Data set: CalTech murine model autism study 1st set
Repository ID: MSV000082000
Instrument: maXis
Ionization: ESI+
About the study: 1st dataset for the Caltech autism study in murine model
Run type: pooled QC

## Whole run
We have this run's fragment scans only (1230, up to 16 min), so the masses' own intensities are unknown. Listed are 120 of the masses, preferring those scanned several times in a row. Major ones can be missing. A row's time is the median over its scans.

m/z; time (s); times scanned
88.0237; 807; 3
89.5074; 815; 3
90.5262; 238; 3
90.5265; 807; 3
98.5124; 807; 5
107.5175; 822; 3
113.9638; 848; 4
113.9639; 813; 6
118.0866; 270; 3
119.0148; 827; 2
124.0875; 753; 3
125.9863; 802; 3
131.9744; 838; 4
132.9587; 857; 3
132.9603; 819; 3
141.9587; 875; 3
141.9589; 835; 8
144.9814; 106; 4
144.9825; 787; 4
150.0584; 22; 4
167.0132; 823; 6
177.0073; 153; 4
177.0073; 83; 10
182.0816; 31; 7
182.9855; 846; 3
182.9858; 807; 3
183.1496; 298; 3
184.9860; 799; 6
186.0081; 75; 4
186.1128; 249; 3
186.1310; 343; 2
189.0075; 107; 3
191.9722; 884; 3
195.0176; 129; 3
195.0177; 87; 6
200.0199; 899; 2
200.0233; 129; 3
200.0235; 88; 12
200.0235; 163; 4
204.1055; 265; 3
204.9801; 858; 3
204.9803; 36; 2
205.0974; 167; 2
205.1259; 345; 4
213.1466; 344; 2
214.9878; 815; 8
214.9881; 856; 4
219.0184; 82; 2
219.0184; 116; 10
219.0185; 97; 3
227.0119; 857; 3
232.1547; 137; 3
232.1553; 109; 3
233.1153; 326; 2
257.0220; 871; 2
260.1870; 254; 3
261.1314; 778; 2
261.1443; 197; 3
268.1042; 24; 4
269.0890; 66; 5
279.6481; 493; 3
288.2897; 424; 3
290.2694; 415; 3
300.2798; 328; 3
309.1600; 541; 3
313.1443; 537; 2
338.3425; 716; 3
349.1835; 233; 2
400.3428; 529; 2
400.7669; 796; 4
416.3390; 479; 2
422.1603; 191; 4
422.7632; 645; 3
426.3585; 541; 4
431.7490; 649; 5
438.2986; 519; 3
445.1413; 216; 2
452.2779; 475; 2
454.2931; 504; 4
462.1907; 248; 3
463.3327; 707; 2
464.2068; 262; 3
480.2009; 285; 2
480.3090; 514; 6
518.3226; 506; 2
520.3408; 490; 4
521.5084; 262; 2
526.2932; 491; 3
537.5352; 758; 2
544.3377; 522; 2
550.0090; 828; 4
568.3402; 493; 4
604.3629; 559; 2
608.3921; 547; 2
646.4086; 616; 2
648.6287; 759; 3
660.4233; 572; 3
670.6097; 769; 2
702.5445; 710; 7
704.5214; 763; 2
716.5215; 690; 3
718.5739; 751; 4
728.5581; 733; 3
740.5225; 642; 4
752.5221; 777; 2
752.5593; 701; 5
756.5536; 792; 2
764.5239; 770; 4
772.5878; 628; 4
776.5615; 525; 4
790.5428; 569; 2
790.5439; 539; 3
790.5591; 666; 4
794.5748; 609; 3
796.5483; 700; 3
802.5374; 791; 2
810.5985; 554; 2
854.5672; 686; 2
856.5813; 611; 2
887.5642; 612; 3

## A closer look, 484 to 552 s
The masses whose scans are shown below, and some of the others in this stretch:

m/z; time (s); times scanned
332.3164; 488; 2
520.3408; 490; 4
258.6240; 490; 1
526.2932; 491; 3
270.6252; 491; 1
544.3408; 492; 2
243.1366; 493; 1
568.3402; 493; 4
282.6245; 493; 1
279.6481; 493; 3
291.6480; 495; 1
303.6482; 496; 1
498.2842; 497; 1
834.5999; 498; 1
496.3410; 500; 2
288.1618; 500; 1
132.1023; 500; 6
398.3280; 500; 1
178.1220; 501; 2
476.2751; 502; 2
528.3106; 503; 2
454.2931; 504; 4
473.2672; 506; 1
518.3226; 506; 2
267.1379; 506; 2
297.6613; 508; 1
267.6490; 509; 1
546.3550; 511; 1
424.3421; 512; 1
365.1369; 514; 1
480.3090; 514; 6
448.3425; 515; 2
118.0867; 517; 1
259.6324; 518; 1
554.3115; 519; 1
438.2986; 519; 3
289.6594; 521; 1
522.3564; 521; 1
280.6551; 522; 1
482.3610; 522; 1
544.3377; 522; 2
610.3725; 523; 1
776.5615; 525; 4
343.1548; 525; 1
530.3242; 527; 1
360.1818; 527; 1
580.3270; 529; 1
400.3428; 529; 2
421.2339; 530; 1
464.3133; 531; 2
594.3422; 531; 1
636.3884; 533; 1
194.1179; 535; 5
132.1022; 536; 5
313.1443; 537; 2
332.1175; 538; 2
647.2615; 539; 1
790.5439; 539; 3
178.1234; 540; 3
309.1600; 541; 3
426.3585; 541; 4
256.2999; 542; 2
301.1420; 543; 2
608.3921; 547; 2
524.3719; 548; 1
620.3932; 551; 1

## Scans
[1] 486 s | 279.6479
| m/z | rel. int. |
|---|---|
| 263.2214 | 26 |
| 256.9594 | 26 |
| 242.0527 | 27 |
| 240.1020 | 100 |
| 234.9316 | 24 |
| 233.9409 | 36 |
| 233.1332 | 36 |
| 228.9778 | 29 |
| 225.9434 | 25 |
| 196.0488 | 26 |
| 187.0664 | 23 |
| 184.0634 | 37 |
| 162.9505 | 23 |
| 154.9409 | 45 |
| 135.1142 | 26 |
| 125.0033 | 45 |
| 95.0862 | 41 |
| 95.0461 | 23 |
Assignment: No formula scored well. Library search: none.

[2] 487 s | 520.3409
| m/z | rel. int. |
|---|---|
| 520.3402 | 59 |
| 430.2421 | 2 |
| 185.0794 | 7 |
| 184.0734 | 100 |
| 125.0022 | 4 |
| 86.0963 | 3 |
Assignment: Probably LPC 18:2, C26H50NO7P, as [M+H]+.
Fragment ions:
  184.0734 C5H15NO4P+
  520.3402 C26H51NO7P+ precursor

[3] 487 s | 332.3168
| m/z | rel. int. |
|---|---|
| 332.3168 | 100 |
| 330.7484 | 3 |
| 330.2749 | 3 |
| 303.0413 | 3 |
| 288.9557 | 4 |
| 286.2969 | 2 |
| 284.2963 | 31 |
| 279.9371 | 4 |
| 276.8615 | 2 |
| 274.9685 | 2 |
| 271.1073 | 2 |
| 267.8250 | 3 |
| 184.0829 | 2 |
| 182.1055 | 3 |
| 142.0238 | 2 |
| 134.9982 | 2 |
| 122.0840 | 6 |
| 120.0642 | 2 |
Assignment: Ion formula probably C19H42NO3+. A better scan would help confirm this.

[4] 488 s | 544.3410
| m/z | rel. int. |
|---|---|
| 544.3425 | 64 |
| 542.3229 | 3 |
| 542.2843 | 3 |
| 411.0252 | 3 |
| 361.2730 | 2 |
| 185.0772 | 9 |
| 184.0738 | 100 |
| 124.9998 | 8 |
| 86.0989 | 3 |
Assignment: No formula scored well. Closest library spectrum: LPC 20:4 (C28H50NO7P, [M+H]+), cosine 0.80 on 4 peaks; too weak to name it.

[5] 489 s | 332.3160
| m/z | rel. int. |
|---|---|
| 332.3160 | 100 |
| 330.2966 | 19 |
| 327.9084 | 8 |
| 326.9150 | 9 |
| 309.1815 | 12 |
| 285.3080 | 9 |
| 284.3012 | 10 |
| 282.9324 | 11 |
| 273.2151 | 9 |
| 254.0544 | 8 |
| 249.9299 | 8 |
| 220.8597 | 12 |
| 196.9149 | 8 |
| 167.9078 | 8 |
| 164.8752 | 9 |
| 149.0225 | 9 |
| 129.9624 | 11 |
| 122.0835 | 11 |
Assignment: Ion formula probably C19H42NO3+.

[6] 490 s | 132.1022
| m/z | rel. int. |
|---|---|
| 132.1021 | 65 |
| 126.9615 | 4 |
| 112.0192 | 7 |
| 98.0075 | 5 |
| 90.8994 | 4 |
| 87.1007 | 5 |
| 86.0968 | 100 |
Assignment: Tentatively Leucine, CC(C)CC(N)C(=O)O or a related isomer (C6H13NO2, [M+H]+). Likely class: Carboxylic acids and derivatives. A better scan would help confirm this.
Fragment ions:
  86.0968 C5H12N+
  132.1021 C6H14NO2+ precursor

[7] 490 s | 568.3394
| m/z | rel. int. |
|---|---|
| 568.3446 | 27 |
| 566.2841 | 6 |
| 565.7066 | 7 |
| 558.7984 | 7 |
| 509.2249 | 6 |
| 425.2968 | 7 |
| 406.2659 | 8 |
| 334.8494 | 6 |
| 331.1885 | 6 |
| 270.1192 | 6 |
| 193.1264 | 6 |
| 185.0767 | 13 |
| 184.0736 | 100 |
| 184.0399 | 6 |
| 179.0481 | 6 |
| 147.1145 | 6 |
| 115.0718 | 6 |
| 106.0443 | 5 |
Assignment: Tentatively the lipid LPC 22:6 (C30H50NO7P, [M+H]+).
Fragment ions:
  179.0481 C13H7O+
  184.0399 C11H6NO2+
  184.0736 C5H15NO4P+

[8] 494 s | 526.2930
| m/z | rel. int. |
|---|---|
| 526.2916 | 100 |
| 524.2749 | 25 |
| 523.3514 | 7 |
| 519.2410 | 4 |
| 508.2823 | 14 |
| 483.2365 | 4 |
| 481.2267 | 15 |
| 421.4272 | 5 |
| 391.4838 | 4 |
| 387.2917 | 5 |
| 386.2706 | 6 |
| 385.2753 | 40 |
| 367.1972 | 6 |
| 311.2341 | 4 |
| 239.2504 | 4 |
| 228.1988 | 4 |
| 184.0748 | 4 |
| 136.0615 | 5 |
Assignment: Ion formula probably C27H45NO7P+.

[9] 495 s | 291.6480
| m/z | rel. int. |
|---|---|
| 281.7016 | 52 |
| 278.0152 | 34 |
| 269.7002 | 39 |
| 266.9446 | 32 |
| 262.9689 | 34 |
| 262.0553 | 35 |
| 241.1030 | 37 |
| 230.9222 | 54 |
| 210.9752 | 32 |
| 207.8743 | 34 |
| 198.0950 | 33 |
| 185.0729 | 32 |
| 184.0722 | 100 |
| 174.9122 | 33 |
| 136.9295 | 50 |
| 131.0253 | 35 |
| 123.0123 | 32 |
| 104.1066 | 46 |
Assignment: No formula scored well. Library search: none.

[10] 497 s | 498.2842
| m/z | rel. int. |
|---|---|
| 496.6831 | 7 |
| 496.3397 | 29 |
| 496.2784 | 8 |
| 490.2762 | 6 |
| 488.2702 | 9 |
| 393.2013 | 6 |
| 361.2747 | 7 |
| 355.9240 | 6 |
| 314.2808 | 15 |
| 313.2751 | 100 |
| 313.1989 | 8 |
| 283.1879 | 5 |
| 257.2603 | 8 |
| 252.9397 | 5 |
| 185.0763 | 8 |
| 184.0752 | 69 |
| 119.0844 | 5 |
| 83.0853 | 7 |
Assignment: Ion formula probably C22H45NO9P+.

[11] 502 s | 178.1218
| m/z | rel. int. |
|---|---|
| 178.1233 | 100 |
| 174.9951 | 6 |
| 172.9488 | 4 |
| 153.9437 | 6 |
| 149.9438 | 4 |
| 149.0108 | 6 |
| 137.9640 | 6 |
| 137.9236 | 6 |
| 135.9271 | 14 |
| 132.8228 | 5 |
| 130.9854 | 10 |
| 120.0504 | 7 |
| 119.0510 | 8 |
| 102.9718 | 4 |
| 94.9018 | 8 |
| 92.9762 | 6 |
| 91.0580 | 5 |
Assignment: Ion formula probably C11H16NO+. A better scan would help confirm this.

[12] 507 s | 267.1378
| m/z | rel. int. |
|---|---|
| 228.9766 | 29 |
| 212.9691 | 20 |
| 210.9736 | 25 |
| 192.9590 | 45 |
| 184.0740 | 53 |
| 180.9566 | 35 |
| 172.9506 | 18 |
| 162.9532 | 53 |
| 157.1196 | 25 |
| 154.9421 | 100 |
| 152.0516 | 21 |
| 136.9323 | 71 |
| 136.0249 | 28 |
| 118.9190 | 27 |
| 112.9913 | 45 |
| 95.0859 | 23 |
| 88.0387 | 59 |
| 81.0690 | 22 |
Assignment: No formula scored well. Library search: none.

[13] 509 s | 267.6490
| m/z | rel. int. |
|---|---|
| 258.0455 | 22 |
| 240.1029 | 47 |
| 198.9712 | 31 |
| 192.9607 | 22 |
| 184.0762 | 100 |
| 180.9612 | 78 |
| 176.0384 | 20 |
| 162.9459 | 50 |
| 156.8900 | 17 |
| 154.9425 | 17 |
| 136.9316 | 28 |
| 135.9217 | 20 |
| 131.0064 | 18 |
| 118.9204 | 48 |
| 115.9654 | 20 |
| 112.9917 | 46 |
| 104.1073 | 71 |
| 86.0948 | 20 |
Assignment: No formula scored well. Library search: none.

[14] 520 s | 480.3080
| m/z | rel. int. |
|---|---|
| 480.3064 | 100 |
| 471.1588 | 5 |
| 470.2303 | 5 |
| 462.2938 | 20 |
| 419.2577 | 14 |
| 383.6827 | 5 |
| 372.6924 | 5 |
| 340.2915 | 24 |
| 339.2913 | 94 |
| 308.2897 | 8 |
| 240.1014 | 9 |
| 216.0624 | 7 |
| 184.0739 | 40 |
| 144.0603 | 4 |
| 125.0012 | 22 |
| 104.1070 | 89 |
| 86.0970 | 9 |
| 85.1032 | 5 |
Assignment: Ion formula C23H47NO7P+; adduct and structure open. Likely class: Glycerophospholipids. A better scan would help confirm this.
Fragment ions:
  86.0970 C5H12N+
  104.1070 C5H14NO+
  216.0624 C5H15NO6P+
  462.2938 C23H45NO6P+
  480.3064 C23H47NO7P+ precursor

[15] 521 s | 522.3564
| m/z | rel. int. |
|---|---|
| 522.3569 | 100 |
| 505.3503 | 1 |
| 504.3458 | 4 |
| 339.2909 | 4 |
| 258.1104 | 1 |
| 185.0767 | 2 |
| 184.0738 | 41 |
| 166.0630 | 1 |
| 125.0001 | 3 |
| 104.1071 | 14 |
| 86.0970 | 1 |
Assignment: LPC 18:1, C26H52NO7P, [M+H]+; lysophosphatidylcholine by its class-specific fragments.
Fragment ions:
  104.1071 C5H14NO+
  125.0001 C2H6O4P+
  504.3458 C26H51NO6P+
  522.3569 C26H53NO7P+ precursor

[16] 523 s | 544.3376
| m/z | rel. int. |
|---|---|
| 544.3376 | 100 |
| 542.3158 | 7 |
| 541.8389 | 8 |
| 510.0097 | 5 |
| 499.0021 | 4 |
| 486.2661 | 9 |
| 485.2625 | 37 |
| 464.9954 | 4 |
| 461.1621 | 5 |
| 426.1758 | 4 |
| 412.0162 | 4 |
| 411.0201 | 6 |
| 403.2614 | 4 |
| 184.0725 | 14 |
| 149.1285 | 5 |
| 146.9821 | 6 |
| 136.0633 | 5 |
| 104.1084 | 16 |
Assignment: Appears at about the same time as scan 15, and the two masses fit one molecule, C26H52NO7P, as [M+H]+ there and [M+Na]+ here. Probably LPC 18:1, C26H52NO7P, as [M+Na]+.

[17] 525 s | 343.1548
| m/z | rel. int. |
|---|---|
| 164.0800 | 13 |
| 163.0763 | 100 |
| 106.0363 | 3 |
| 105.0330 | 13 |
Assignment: Ion formula C20H23O5+; adduct and structure open. A better scan would help confirm this.

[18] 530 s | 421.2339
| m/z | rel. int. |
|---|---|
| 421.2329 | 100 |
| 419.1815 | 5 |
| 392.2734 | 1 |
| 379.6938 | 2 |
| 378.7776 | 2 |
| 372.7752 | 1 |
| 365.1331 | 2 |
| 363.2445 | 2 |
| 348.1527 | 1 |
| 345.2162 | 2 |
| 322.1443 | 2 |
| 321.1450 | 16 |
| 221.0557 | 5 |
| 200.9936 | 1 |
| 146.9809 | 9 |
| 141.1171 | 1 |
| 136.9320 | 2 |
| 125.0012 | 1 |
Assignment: [M+Na]+ of C18H39O7P; best candidate, uncertain: Tri(butoxyethyl)phosphate, CCCCOCCOP(=O)(OCCOCCCC)OCCOCCCC. Likely class: Organic phosphoric acids and derivatives.
Candidates for C18H39O7P [M+Na]+, with the chance of each:
  Tri(butoxyethyl)phosphate, CCCCOCCOP(=O)(OCCOCCCC)OCCOCCCC, p=0.61
  other, p=0.39
Fragment ions:
  146.9809 C2H5NaO4P+
  321.1450 C12H27NaO6P+
  421.2329 C18H39NaO7P+ precursor

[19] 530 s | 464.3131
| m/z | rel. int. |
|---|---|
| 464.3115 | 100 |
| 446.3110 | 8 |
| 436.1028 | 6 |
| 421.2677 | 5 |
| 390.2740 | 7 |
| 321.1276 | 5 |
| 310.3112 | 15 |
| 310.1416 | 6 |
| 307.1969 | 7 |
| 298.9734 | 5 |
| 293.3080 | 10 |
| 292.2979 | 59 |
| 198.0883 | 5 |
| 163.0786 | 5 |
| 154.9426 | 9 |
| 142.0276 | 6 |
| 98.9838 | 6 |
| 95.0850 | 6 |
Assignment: Tentatively the lipid LPE O-18:2 (C23H46NO6P, [M+H]+).
Fragment ions:
  95.0850 C7H11+
  98.9838 H4O4P+
  198.0883 C6H17NO4P+
  292.2979 C20H38N+
  310.1416 C12H25NO6P+
  310.3112 C20H40NO+
  390.2740 C20H41NO4P+
  421.2677 C21H42O6P+
  464.3115 C23H47NO6P+ precursor

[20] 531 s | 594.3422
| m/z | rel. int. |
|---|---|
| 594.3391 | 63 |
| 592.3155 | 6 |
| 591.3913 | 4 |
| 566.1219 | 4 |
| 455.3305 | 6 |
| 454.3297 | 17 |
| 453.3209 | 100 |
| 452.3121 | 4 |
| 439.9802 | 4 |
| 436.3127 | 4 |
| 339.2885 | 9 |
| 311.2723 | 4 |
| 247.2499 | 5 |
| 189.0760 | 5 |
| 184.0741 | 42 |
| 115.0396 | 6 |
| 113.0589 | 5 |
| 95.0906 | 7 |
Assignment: Ion formula probably C28H53NO10P+. Likely class: Glycerophospholipids.
Fragment ions:
  113.0589 C6H9O2+
  115.0396 C5H7O3+
  189.0760 C8H13O5+
  311.2723 C23H35+
  339.2885 C21H39O3+
  453.3209 C26H45O6+
  454.3297 C22H49NO6P+
  594.3391 C28H53NO10P+ precursor

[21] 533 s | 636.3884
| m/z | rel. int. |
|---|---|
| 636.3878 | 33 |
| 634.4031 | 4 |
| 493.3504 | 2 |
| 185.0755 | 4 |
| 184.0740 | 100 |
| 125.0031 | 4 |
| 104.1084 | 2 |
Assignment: Ion formula probably C31H59NO10P+.

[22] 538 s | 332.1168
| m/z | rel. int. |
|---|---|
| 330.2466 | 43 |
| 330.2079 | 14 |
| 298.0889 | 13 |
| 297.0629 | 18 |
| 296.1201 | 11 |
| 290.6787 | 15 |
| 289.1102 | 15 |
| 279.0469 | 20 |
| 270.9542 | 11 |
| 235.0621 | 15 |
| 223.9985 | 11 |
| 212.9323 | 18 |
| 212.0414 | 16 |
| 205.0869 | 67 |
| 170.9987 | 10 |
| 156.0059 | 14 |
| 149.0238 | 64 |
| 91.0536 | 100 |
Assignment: Losses from the precursor: HNCO to 289.1102. No formula scored well. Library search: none.

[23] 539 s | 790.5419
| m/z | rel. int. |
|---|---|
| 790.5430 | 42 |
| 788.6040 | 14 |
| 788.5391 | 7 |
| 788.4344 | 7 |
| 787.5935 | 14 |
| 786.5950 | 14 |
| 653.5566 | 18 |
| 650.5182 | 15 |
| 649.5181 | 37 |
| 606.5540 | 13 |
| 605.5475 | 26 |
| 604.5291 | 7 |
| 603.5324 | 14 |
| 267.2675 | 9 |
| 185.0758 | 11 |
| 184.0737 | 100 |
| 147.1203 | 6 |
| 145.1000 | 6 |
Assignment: Ion formula probably C45H77NO8P+. Likely class: Glycerophospholipids.
Fragment ions:
  145.1000 C11H13+
  267.2675 C18H35O+
  603.5324 C39H71O4+
  604.5291 C38H70NO4+
  605.5475 C39H73O4+
  649.5181 C43H69O4+
  790.5430 C45H77NO8P+ precursor

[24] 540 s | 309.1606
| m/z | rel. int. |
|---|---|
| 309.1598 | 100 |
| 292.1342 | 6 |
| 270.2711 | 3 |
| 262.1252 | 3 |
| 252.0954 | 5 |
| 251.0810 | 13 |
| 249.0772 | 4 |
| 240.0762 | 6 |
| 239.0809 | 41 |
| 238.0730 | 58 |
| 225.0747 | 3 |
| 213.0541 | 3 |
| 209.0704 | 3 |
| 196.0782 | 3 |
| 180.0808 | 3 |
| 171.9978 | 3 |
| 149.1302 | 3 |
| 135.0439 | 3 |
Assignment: Ion C19H21N2O2+, likely [M+H]+ of C19H20N2O2; structure open.
Fragment ions:
  135.0439 C8H7O2+
  180.0808 C13H10N+
  209.0704 C13H9N2O+
  238.0730 C14H10N2O2+•
  239.0809 C14H11N2O2+
  251.0810 C15H11N2O2+
  292.1342 C19H18NO2+
  309.1598 C19H21N2O2+ precursor

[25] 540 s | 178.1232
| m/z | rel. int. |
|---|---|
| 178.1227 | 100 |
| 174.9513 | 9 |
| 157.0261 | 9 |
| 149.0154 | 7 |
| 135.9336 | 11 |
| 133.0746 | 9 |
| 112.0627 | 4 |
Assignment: Ion formula probably C11H16NO+. A better scan would help confirm this.

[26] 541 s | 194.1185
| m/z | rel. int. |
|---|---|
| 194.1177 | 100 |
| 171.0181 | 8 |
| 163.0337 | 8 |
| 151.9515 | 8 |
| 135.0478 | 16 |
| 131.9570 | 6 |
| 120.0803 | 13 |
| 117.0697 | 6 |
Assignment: Ion formula C11H16NO2+; adduct and structure open. A better scan would help confirm this.

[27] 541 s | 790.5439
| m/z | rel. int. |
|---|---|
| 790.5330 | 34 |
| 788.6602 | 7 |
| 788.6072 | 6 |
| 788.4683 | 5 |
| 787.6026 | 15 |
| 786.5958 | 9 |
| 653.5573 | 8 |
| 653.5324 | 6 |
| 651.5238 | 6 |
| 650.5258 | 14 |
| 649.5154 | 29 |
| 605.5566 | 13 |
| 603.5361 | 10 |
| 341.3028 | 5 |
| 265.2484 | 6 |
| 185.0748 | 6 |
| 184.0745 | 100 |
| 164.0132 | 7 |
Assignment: Ion C45H77NO8P+, likely [M+H]+ of C45H76NO8P; structure open. Likely class: Glycerophospholipids.
Fragment ions:
  341.3028 C21H41O3+
  650.5258 C39H73NO4P+
  790.5330 C45H77NO8P+ precursor

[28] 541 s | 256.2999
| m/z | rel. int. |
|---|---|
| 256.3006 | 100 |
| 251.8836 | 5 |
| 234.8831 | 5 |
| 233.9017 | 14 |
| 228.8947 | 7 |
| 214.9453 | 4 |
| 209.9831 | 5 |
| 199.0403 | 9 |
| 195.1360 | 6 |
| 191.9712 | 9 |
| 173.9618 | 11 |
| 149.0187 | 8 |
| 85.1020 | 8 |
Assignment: Ion formula probably C17H38N+. A better scan would help confirm this.

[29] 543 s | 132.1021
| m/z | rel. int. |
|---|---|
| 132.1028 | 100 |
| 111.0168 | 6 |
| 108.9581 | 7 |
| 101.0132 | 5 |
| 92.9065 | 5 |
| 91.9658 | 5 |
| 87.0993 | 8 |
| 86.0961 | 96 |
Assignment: Tentatively Leucine, CC(C)CC(N)C(=O)O or a related isomer (C6H13NO2, [M+H]+). Likely class: Carboxylic acids and derivatives. A better scan would help confirm this.
Fragment ions:
  86.0961 C5H12N+
  132.1028 C6H14NO2+ precursor

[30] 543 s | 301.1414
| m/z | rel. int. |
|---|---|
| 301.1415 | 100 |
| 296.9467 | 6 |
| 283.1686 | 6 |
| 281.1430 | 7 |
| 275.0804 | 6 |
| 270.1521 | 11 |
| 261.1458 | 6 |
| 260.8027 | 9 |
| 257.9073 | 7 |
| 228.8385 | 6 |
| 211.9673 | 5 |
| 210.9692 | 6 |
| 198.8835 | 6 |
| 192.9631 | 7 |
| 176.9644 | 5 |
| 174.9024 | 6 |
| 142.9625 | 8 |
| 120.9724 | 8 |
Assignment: Ion formula C16H22NaO4+; adduct and structure open. This ion alone may not settle the call.

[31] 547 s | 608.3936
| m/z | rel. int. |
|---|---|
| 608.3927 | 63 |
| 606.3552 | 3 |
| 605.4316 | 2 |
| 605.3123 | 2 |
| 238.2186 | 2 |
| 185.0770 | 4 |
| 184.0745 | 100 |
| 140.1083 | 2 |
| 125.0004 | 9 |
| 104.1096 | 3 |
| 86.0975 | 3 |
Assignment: Ion formula probably C30H59NO9P+. A better scan would help confirm this.
Fragment ions:
  125.0004 C2H6O4P+
  608.3927 C30H59NO9P+ precursor

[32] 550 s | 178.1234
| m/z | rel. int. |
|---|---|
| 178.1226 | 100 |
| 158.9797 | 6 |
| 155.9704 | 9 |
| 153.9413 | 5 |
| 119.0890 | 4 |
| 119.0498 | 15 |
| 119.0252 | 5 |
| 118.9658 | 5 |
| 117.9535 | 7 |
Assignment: Ion formula C11H16NO+; adduct and structure open. A better scan would help confirm this.

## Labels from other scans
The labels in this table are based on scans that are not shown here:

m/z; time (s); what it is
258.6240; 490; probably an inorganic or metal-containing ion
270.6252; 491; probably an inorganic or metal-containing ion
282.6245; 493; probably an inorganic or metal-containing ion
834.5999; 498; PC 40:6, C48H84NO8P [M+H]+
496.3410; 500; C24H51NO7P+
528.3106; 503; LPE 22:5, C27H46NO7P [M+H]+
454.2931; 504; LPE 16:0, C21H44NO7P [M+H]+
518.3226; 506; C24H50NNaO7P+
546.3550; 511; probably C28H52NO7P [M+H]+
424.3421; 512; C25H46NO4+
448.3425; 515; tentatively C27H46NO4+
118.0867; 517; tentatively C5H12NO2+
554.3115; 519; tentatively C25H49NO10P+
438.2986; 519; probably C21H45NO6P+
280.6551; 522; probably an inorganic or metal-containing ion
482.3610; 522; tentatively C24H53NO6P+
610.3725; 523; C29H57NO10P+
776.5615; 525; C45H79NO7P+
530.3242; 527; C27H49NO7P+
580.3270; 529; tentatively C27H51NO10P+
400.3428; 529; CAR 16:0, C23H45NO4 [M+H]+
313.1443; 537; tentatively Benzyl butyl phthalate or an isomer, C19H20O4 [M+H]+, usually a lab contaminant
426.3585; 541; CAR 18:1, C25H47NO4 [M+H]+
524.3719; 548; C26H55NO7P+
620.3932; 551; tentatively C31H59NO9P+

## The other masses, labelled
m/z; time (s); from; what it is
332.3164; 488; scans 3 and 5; tentatively C19H42NO3+
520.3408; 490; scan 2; likely LPC 18:2, C26H50NO7P [M+H]+
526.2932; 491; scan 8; tentatively C27H45NO7P+
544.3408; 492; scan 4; no label
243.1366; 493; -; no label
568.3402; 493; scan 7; tentatively LPC 22:6, C30H50NO7P [M+H]+
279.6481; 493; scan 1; no label
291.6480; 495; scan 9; no label
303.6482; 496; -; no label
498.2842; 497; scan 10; tentatively C22H45NO9P+
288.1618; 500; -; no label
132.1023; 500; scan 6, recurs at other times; tentatively Leucine or an isomer, C6H13NO2 [M+H]+ (perhaps background, or a peak's tail)
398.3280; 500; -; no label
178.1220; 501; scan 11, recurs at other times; tentatively C11H16NO+ (perhaps background, or a peak's tail)
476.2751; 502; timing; probably [M+Na]+ of the molecule that gives 454.2931 (LPE 16:0)
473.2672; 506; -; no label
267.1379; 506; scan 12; no label
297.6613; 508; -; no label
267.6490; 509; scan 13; no label
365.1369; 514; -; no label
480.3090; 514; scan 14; probably C23H47NO7P+
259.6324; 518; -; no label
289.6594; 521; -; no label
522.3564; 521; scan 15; LPC 18:1, C26H52NO7P [M+H]+
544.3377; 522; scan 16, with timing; probably [M+Na]+ of the molecule that gives 522.3564 (LPC 18:1)
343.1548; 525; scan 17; probably C20H23O5+
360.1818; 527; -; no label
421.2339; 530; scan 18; tentatively Tri(butoxyethyl)phosphate, C18H39O7P [M+Na]+, usually a lab contaminant
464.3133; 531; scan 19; tentatively LPE O-18:2, C23H46NO6P [M+H]+
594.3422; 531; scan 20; tentatively C28H53NO10P+
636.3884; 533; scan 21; tentatively C31H59NO10P+
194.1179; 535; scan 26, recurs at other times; probably C11H16NO2+ (perhaps background, or a peak's tail)
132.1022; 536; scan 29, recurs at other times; tentatively Leucine or an isomer, C6H13NO2 [M+H]+ (perhaps background, or a peak's tail)
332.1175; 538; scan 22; no label
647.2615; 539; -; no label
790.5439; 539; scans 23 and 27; probably C45H76NO8P [M+H]+
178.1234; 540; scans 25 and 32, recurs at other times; tentatively C11H16NO+ (perhaps background, or a peak's tail)
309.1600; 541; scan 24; probably C19H20N2O2 [M+H]+
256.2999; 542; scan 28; tentatively C17H38N+
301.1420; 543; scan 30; probably C16H22NaO4+
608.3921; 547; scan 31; tentatively C30H59NO9P+

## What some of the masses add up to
- At 504 s, 2 masses probably come from one molecule, LPE 16:0 (C21H44NO7P): 454.2931 [M+H]+ and 476.2751 [M+Na]+.
- At 521 s, 2 masses probably come from one molecule, LPC 18:1 (C26H52NO7P): 522.3564 [M+H]+ and 544.3377 [M+Na]+.